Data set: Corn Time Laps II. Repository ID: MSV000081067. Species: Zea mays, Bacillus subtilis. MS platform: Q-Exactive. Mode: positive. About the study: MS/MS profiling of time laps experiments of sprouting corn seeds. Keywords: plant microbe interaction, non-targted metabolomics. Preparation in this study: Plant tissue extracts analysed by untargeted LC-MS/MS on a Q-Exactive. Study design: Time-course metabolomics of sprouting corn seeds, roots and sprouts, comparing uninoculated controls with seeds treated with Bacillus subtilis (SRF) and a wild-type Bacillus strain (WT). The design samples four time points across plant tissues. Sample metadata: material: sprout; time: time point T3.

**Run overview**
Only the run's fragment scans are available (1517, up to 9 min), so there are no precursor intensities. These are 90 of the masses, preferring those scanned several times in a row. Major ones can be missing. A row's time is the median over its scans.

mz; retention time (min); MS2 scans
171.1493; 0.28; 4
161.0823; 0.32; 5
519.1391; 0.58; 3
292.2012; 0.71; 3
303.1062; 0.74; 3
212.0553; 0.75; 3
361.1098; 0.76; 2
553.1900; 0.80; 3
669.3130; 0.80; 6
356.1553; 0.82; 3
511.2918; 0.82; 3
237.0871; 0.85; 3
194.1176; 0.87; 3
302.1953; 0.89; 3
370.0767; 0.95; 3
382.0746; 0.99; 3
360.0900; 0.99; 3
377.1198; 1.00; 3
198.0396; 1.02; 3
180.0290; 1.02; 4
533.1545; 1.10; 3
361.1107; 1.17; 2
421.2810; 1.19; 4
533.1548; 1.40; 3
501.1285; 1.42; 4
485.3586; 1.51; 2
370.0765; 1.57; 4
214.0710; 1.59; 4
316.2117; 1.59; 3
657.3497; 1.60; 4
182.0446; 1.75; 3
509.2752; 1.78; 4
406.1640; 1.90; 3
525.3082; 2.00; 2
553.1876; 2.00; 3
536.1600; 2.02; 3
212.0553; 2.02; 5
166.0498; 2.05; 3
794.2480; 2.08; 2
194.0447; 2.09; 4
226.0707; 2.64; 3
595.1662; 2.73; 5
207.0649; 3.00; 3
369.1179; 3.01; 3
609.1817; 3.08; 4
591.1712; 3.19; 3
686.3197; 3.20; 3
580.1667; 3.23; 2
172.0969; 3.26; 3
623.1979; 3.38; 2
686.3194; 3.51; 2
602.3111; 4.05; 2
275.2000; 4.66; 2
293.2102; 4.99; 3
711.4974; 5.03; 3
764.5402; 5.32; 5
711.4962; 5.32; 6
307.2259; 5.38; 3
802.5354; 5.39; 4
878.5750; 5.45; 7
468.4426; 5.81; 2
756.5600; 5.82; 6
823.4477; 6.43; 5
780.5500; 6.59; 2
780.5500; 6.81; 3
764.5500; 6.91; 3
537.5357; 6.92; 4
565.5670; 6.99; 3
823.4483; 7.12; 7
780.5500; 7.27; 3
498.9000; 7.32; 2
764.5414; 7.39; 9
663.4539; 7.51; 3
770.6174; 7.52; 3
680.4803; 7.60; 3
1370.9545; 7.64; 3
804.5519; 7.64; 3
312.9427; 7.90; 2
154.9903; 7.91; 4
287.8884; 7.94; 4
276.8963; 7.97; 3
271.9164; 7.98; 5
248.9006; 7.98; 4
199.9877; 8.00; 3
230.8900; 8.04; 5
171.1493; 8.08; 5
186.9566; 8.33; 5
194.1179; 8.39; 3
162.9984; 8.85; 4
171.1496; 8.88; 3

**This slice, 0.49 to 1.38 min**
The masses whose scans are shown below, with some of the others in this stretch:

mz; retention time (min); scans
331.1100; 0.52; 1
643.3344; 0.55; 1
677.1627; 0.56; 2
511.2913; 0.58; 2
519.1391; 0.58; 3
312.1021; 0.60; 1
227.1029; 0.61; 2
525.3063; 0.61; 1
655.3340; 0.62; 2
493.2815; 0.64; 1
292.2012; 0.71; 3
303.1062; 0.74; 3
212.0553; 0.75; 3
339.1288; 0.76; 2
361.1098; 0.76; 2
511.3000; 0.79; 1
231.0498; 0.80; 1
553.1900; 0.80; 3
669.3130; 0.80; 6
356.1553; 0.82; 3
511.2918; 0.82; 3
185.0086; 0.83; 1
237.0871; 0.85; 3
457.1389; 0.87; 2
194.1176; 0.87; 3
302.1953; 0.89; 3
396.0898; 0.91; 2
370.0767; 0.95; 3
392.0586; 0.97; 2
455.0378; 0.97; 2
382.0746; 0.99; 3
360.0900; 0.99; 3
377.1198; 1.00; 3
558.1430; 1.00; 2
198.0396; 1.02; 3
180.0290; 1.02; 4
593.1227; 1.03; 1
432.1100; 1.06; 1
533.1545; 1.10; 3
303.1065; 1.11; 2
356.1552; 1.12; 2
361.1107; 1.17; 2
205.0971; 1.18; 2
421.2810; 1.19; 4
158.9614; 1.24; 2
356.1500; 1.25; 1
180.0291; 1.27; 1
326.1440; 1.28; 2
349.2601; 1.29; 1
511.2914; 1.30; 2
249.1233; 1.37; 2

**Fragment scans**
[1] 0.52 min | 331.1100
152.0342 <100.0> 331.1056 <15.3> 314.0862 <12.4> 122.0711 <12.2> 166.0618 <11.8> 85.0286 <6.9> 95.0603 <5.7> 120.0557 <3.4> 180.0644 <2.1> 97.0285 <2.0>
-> Fragments with one fitting formula: 122.0711 C6H8N3+, 95.0603 C5H7N2+, 85.0286 C4H5O2+.

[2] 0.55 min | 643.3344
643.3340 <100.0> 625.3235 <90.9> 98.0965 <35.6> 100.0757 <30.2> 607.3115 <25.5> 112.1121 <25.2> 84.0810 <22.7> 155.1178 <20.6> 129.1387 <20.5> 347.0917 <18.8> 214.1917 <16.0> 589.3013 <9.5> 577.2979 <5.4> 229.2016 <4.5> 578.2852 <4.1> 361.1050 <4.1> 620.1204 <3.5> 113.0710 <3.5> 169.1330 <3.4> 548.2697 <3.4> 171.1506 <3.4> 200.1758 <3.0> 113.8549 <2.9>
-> Ion formula probably C33H47N4O9+. Confidence 0.66.
Peaks:
  643.3340 precursor
  625.3235 C33H45N4O8+ (loss of H2O)
  607.3115 C33H43N4O7+ (loss of 2 H2O)
  589.3013 C33H41N4O6+ (loss of 3 H2O)
  578.2852 C32H40N3O7+
  229.2016 C11H25N4O+
  214.1917 C11H24N3O+
  155.1178 C8H15N2O+
  129.1387 C7H17N2+
  112.1121 C7H14N+
  100.0757 C5H10NO+
  98.0965 C6H12N+
  84.0810 C5H10N+

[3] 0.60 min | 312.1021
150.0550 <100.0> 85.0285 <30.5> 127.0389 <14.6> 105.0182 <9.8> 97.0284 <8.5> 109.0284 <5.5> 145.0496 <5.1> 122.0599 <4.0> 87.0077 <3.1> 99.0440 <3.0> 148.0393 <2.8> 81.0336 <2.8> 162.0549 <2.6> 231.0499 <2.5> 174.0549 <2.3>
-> Fragments with one fitting formula: 145.0496 C6H9O4+, 127.0389 C6H7O3+, 109.0284 C6H5O2+, 105.0182 C3H5O4+, 97.0284 C5H5O2+, 85.0285 C4H5O2+. Formula candidates: C13H18N3O4S+ 0.13.

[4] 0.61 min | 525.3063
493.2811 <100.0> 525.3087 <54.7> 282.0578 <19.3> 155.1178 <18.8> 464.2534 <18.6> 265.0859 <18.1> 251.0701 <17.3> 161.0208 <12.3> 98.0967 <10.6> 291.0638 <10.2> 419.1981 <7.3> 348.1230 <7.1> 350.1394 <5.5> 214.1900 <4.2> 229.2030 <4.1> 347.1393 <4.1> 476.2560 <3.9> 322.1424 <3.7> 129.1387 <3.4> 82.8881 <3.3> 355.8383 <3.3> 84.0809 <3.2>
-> Likely formula C29H40N4O5 ([M+H]+, ion C29H41N4O5+). Confidence 0.83.
Peaks:
  525.3087 precursor
  493.2811 C28H37N4O4+ (loss of CH4O)
  464.2534 C27H34N3O4+ (loss of C2H7NO)
  350.1394 C21H20NO4+
  265.0859 C17H13O3+
  251.0701 C16H11O3+
  229.2030 C11H25N4O+
  155.1178 C8H15N2O+
  98.0967 C6H12N+

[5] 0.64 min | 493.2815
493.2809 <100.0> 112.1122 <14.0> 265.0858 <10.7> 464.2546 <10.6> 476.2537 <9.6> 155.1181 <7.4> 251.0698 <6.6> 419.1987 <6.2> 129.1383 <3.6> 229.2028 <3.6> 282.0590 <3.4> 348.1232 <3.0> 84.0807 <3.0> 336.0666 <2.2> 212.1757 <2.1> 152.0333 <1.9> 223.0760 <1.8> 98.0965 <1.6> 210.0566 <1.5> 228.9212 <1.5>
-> [M+H]+ of C28H36N4O4; a weak lead is O=C1C2c3cc(ccc3OC2c2ccc(O)cc2)C2CC(O)=NCCCN1CCCCNCCCN2 or something close to it. Confidence 0.52.
Peaks:
  493.2809 precursor
  476.2537 C28H34N3O4+ (loss of NH3)
  464.2546 C27H34N3O4+ (loss of CH3N)
  348.1232 C21H18NO4+
  265.0858 C17H13O3+
  251.0698 C16H11O3+
  229.2028 C11H25N4O+
  223.0760 C15H11O2+
  212.1757 C11H22N3O+
  155.1181 C8H15N2O+
  152.0333 C7H6NO3+
  129.1383 C7H17N2+
  112.1122 C7H14N+
  98.0965 C6H12N+
  84.0807 C5H10N+
Chance of each structure for C28H36N4O4 [M+H]+:
  0.42 O=C1C2c3cc(ccc3OC2c2ccc(O)cc2)C2CC(O)=NCCCN1CCCCNCCCN2
  0.13 O=C1CC2NCCCNCCCCN(CCCN1)C(=O)C1c3c(cccc32)OC1c1ccc(O)cc1
  0.06 O=C1CC2NCCCNCCCCN(CCCN1)C(=O)C=Cc1ccc(O)c(c1)Oc1ccc2cc1
  0.39 other

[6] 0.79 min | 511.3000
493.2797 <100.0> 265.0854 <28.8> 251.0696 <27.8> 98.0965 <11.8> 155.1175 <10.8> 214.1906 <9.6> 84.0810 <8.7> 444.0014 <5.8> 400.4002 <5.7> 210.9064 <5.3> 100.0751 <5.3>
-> Fragments with one fitting formula: 98.0965 C6H12N+, 84.0810 C5H10N+.

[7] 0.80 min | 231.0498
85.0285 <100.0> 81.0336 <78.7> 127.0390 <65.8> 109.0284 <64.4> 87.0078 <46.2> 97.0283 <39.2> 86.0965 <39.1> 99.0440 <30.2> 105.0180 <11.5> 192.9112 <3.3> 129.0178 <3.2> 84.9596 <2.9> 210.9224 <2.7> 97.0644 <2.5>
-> Fragments with one fitting formula: 127.0390 C6H7O3+, 109.0284 C6H5O2+, 105.0180 C3H5O4+, 99.0440 C5H7O2+, 97.0283 C5H5O2+, 87.0078 C3H3O3+, 85.0285 C4H5O2+, 81.0336 C5H5O+.

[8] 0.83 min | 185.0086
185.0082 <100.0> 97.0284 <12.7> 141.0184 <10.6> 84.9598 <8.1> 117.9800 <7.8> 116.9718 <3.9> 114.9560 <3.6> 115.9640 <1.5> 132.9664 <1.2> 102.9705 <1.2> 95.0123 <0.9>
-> [M+H]+ of C7H4O6, probably Chelidonic acid, O=C(O)c1cc(=O)cc(C(=O)O)o1.

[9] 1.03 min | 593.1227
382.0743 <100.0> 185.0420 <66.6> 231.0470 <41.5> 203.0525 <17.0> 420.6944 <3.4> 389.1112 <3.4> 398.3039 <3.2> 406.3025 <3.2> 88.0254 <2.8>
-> Formula candidates: C23H26N2NaO15+ 0.08.

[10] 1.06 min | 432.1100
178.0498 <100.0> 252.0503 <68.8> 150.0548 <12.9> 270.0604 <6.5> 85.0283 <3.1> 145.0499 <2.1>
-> Formula candidates: C21H22NO7S+ 0.11.

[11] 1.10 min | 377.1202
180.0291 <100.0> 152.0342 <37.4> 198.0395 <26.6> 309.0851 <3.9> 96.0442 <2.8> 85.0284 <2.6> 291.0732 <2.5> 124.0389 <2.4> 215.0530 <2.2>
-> Likely formula C14H17NO10 ([M+NH4]+, ion C14H21N2O10+). Confidence 0.90.
Peaks:
  198.0395 C8H8NO5+
  180.0291 C8H6NO4+
  152.0342 C7H6NO3+
Chance of each structure for C14H17NO10 [M+NH4]+:
  0.38 TRIBOA-glucoside, O=C1C(OC2OC(CO)C(O)C(O)C2O)Oc2cc(O)ccc2N1O
  0.03 Triglochinin, N#CC(OC1OC(CO)C(O)C(O)C1O)=C(C=CC(=O)O)CC(=O)O
  0.59 other

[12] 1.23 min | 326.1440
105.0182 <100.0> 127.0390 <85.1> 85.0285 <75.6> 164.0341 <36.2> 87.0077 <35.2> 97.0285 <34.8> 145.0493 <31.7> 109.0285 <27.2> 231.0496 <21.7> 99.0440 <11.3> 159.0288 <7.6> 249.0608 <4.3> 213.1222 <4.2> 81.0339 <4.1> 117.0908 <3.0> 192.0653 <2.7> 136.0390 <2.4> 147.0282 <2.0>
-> The ion is C12H24NO9+. Confidence 1.00. Class: Organooxygen compounds.
Peaks:
  249.0608 C9H13O8+
  231.0496 C9H11O7+
  164.0341 C8H6NO3+
  159.0288 C6H7O5+
  145.0493 C6H9O4+
  127.0390 C6H7O3+
  109.0285 C6H5O2+
  105.0182 C3H5O4+
  99.0440 C5H7O2+
  97.0285 C5H5O2+
  87.0077 C3H3O3+
  85.0285 C4H5O2+
  81.0339 C5H5O+

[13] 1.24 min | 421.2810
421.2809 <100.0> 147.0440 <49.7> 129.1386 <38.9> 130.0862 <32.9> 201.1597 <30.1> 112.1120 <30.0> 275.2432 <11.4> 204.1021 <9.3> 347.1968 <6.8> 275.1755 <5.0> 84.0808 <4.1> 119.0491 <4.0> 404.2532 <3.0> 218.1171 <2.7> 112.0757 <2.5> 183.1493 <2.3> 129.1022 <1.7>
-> Likely formula C22H36N4O4 ([M+H]+, ion C22H37N4O4+). Confidence 0.89.
Peaks:
  421.2809 precursor
  404.2532 C22H34N3O4+ (loss of NH3)
  347.1968 C19H27N2O4+ (loss of C3H10N2)
  275.2432 C13H31N4O2+
  275.1755 C16H23N2O2+
  218.1171 C13H16NO2+
  204.1021 C12H14NO2+
  201.1597 C10H21N2O2+
  183.1493 C10H19N2O+
  147.0440 C9H7O2+
  130.0862 C6H12NO2+
  129.1386 C7H17N2+
  119.0491 C8H7O+
  112.1120 C7H14N+
  112.0757 C6H10NO+
  84.0808 C5H10N+

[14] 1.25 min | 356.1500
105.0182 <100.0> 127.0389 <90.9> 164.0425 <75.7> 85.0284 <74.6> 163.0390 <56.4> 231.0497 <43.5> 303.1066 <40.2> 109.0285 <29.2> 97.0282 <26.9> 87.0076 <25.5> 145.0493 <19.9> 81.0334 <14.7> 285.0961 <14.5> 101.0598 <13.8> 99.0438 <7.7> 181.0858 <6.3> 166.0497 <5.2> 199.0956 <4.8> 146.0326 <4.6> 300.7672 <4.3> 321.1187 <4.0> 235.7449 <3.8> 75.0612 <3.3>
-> Fragments with one fitting formula: 127.0389 C6H7O3+, 109.0285 C6H5O2+, 105.0182 C3H5O4+, 101.0598 C5H9O2+, 99.0438 C5H7O2+, 97.0282 C5H5O2+, 87.0076 C3H3O3+, 85.0284 C4H5O2+, 81.0334 C5H5O+.

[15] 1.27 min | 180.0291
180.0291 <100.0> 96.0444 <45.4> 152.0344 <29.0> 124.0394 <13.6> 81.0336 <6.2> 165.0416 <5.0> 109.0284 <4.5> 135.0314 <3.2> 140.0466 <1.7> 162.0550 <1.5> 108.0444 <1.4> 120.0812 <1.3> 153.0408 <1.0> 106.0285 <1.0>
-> The ion is C8H6NO4+. Confidence 0.99.
Peaks:
  180.0291 precursor
  152.0344 C7H6NO3+ (loss of CO)
  124.0394 C6H6NO2+ (loss of C2O2)
  109.0284 C6H5O2+ (loss of C2HNO2)
  96.0444 C5H6NO+ (loss of C3O3)
  81.0336 C5H5O+ (loss of C3HNO3)

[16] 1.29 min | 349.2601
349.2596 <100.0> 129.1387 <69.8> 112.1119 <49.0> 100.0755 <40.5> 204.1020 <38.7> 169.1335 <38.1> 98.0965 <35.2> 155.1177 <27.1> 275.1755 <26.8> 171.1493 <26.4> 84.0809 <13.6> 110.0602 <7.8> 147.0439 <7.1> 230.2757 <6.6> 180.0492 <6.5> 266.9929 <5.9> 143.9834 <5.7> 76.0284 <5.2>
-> Ion formula probably C19H33N4O2+. Confidence 0.61.
Peaks:
  349.2596 precursor
  275.1755 C16H23N2O2+ (loss of C3H10N2)
  204.1020 C12H14NO2+
  171.1493 C9H19N2O+
  169.1335 C9H17N2O+
  155.1177 C8H15N2O+
  147.0439 C9H7O2+
  129.1387 C7H17N2+
  112.1119 C7H14N+
  110.0602 C6H8NO+
  100.0755 C5H10NO+
  98.0965 C6H12N+
  84.0809 C5H10N+
Chance of each structure for C19H32N4O2 [M+H]+:
  0.09 8-(4-hydroxyphenyl)-1,5,9,13-tetrazacycloheptadecan-6-one, OC1=NCCCNCCCCNCCCNC(c2ccc(O)cc2)C1 (in silico)
  0.04 8-(3-hydroxyphenyl)-1,5,9,13-tetrazacycloheptadecan-6-one, O=C1CC(c2cccc(O)c2)NCCCNCCCCNCCCN1
  0.03 NCCCNCCCCNCCCNC(=O)C=Cc1ccc(O)cc1 (in silico)
  0.84 other

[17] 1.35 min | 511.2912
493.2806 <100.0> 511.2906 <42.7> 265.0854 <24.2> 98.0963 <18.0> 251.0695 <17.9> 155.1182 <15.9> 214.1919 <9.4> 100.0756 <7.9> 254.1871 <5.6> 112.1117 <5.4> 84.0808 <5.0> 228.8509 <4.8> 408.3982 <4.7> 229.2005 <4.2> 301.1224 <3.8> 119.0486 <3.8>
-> Likely formula C28H38N4O5 ([M+H]+, ion C28H39N4O5+). Confidence 0.95.
Peaks:
  511.2906 precursor
  493.2806 C28H37N4O4+ (loss of H2O)
  265.0854 C17H13O3+
  254.1871 C13H24N3O2+
  251.0695 C16H11O3+
  214.1919 C11H24N3O+
  155.1182 C8H15N2O+
  112.1117 C7H14N+
  100.0756 C5H10NO+
  98.0963 C6H12N+
  84.0808 C5H10N+

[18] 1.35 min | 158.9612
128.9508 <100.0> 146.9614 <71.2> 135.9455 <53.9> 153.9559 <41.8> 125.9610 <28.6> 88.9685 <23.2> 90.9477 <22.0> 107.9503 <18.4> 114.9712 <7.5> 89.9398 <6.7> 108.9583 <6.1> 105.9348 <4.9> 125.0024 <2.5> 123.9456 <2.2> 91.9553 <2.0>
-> Reads as inorganic or metal-containing ion. Confidence 0.80.

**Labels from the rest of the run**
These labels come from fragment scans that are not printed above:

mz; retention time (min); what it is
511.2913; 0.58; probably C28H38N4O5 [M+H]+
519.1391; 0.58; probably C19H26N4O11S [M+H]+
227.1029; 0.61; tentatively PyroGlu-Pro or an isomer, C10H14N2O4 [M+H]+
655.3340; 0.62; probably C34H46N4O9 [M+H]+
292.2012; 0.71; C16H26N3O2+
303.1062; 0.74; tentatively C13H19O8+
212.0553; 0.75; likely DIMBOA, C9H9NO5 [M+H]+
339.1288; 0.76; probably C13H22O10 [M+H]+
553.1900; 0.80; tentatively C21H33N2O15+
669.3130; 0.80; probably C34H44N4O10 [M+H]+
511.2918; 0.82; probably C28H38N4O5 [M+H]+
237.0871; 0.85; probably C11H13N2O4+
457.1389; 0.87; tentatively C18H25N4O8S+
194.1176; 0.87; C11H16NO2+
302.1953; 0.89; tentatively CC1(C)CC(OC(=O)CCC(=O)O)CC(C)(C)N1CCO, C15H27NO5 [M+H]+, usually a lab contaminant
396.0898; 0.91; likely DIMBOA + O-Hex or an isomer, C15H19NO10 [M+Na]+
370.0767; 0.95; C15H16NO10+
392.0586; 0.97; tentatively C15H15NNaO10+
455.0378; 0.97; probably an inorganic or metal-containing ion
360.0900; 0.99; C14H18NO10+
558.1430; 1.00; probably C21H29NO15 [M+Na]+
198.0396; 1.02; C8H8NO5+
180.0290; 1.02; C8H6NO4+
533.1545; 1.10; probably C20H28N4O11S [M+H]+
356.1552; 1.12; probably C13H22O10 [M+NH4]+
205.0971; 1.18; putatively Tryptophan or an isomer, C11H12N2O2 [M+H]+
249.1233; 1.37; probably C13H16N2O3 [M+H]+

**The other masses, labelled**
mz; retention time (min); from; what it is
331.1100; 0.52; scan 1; unlabelled
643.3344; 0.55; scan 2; tentatively C33H47N4O9+
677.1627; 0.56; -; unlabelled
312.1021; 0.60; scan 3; unlabelled
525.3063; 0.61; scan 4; probably C29H40N4O5 [M+H]+
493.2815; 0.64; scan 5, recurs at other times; tentatively O=C1C2c3cc(ccc3OC2c2ccc(O)cc2)C2CC(O)=NCCCN1CCCCNCCCN2 or an isomer, C28H36N4O4 [M+H]+ (perhaps background, or a peak's tail)
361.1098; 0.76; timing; probably [M+Na]+ of the molecule that gives 339.1288 (C13H22O10)
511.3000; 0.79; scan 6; unlabelled
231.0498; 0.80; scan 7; unlabelled
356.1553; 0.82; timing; probably [M+NH4]+ of the molecule that gives 339.1288 (C13H22O10)
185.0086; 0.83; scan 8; likely Chelidonic acid, C7H4O6 [M+H]+
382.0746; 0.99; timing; probably [M+Na]+ of the molecule that gives 377.1198 (C14H17NO10)
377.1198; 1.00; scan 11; probably C14H17NO10 [M+NH4]+
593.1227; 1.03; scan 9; unlabelled
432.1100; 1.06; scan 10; unlabelled
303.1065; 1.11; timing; probably [M+H-2H2O]+ of the molecule that gives 356.1552 (C13H22O10)
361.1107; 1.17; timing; probably [M+Na]+ of the molecule that gives 356.1552 (C13H22O10)
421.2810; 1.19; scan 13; probably C22H36N4O4 [M+H]+
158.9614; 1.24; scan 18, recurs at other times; probably an inorganic or metal-containing ion (perhaps background, or a peak's tail)
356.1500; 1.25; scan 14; unlabelled
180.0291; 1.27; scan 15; C8H6NO4+
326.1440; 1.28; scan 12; C12H24NO9+
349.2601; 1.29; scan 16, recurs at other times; tentatively C19H33N4O2+ (perhaps background, or a peak's tail)
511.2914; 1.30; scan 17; probably C28H38N4O5 [M+H]+

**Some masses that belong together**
- At 0.76 min, 3 masses probably come from one molecule, C13H22O10: 339.1288 [M+H]+, 361.1098 [M+Na]+ and 356.1553 [M+NH4]+.
- At 1.00 min, 2 masses probably come from one molecule, C14H17NO10: 377.1198 [M+NH4]+ and 382.0746 [M+Na]+.
- At 1.12 min, 3 masses probably come from one molecule, C13H22O10: 356.1552 [M+NH4]+, 361.1107 [M+Na]+ and 303.1065 [M+H-2H2O]+.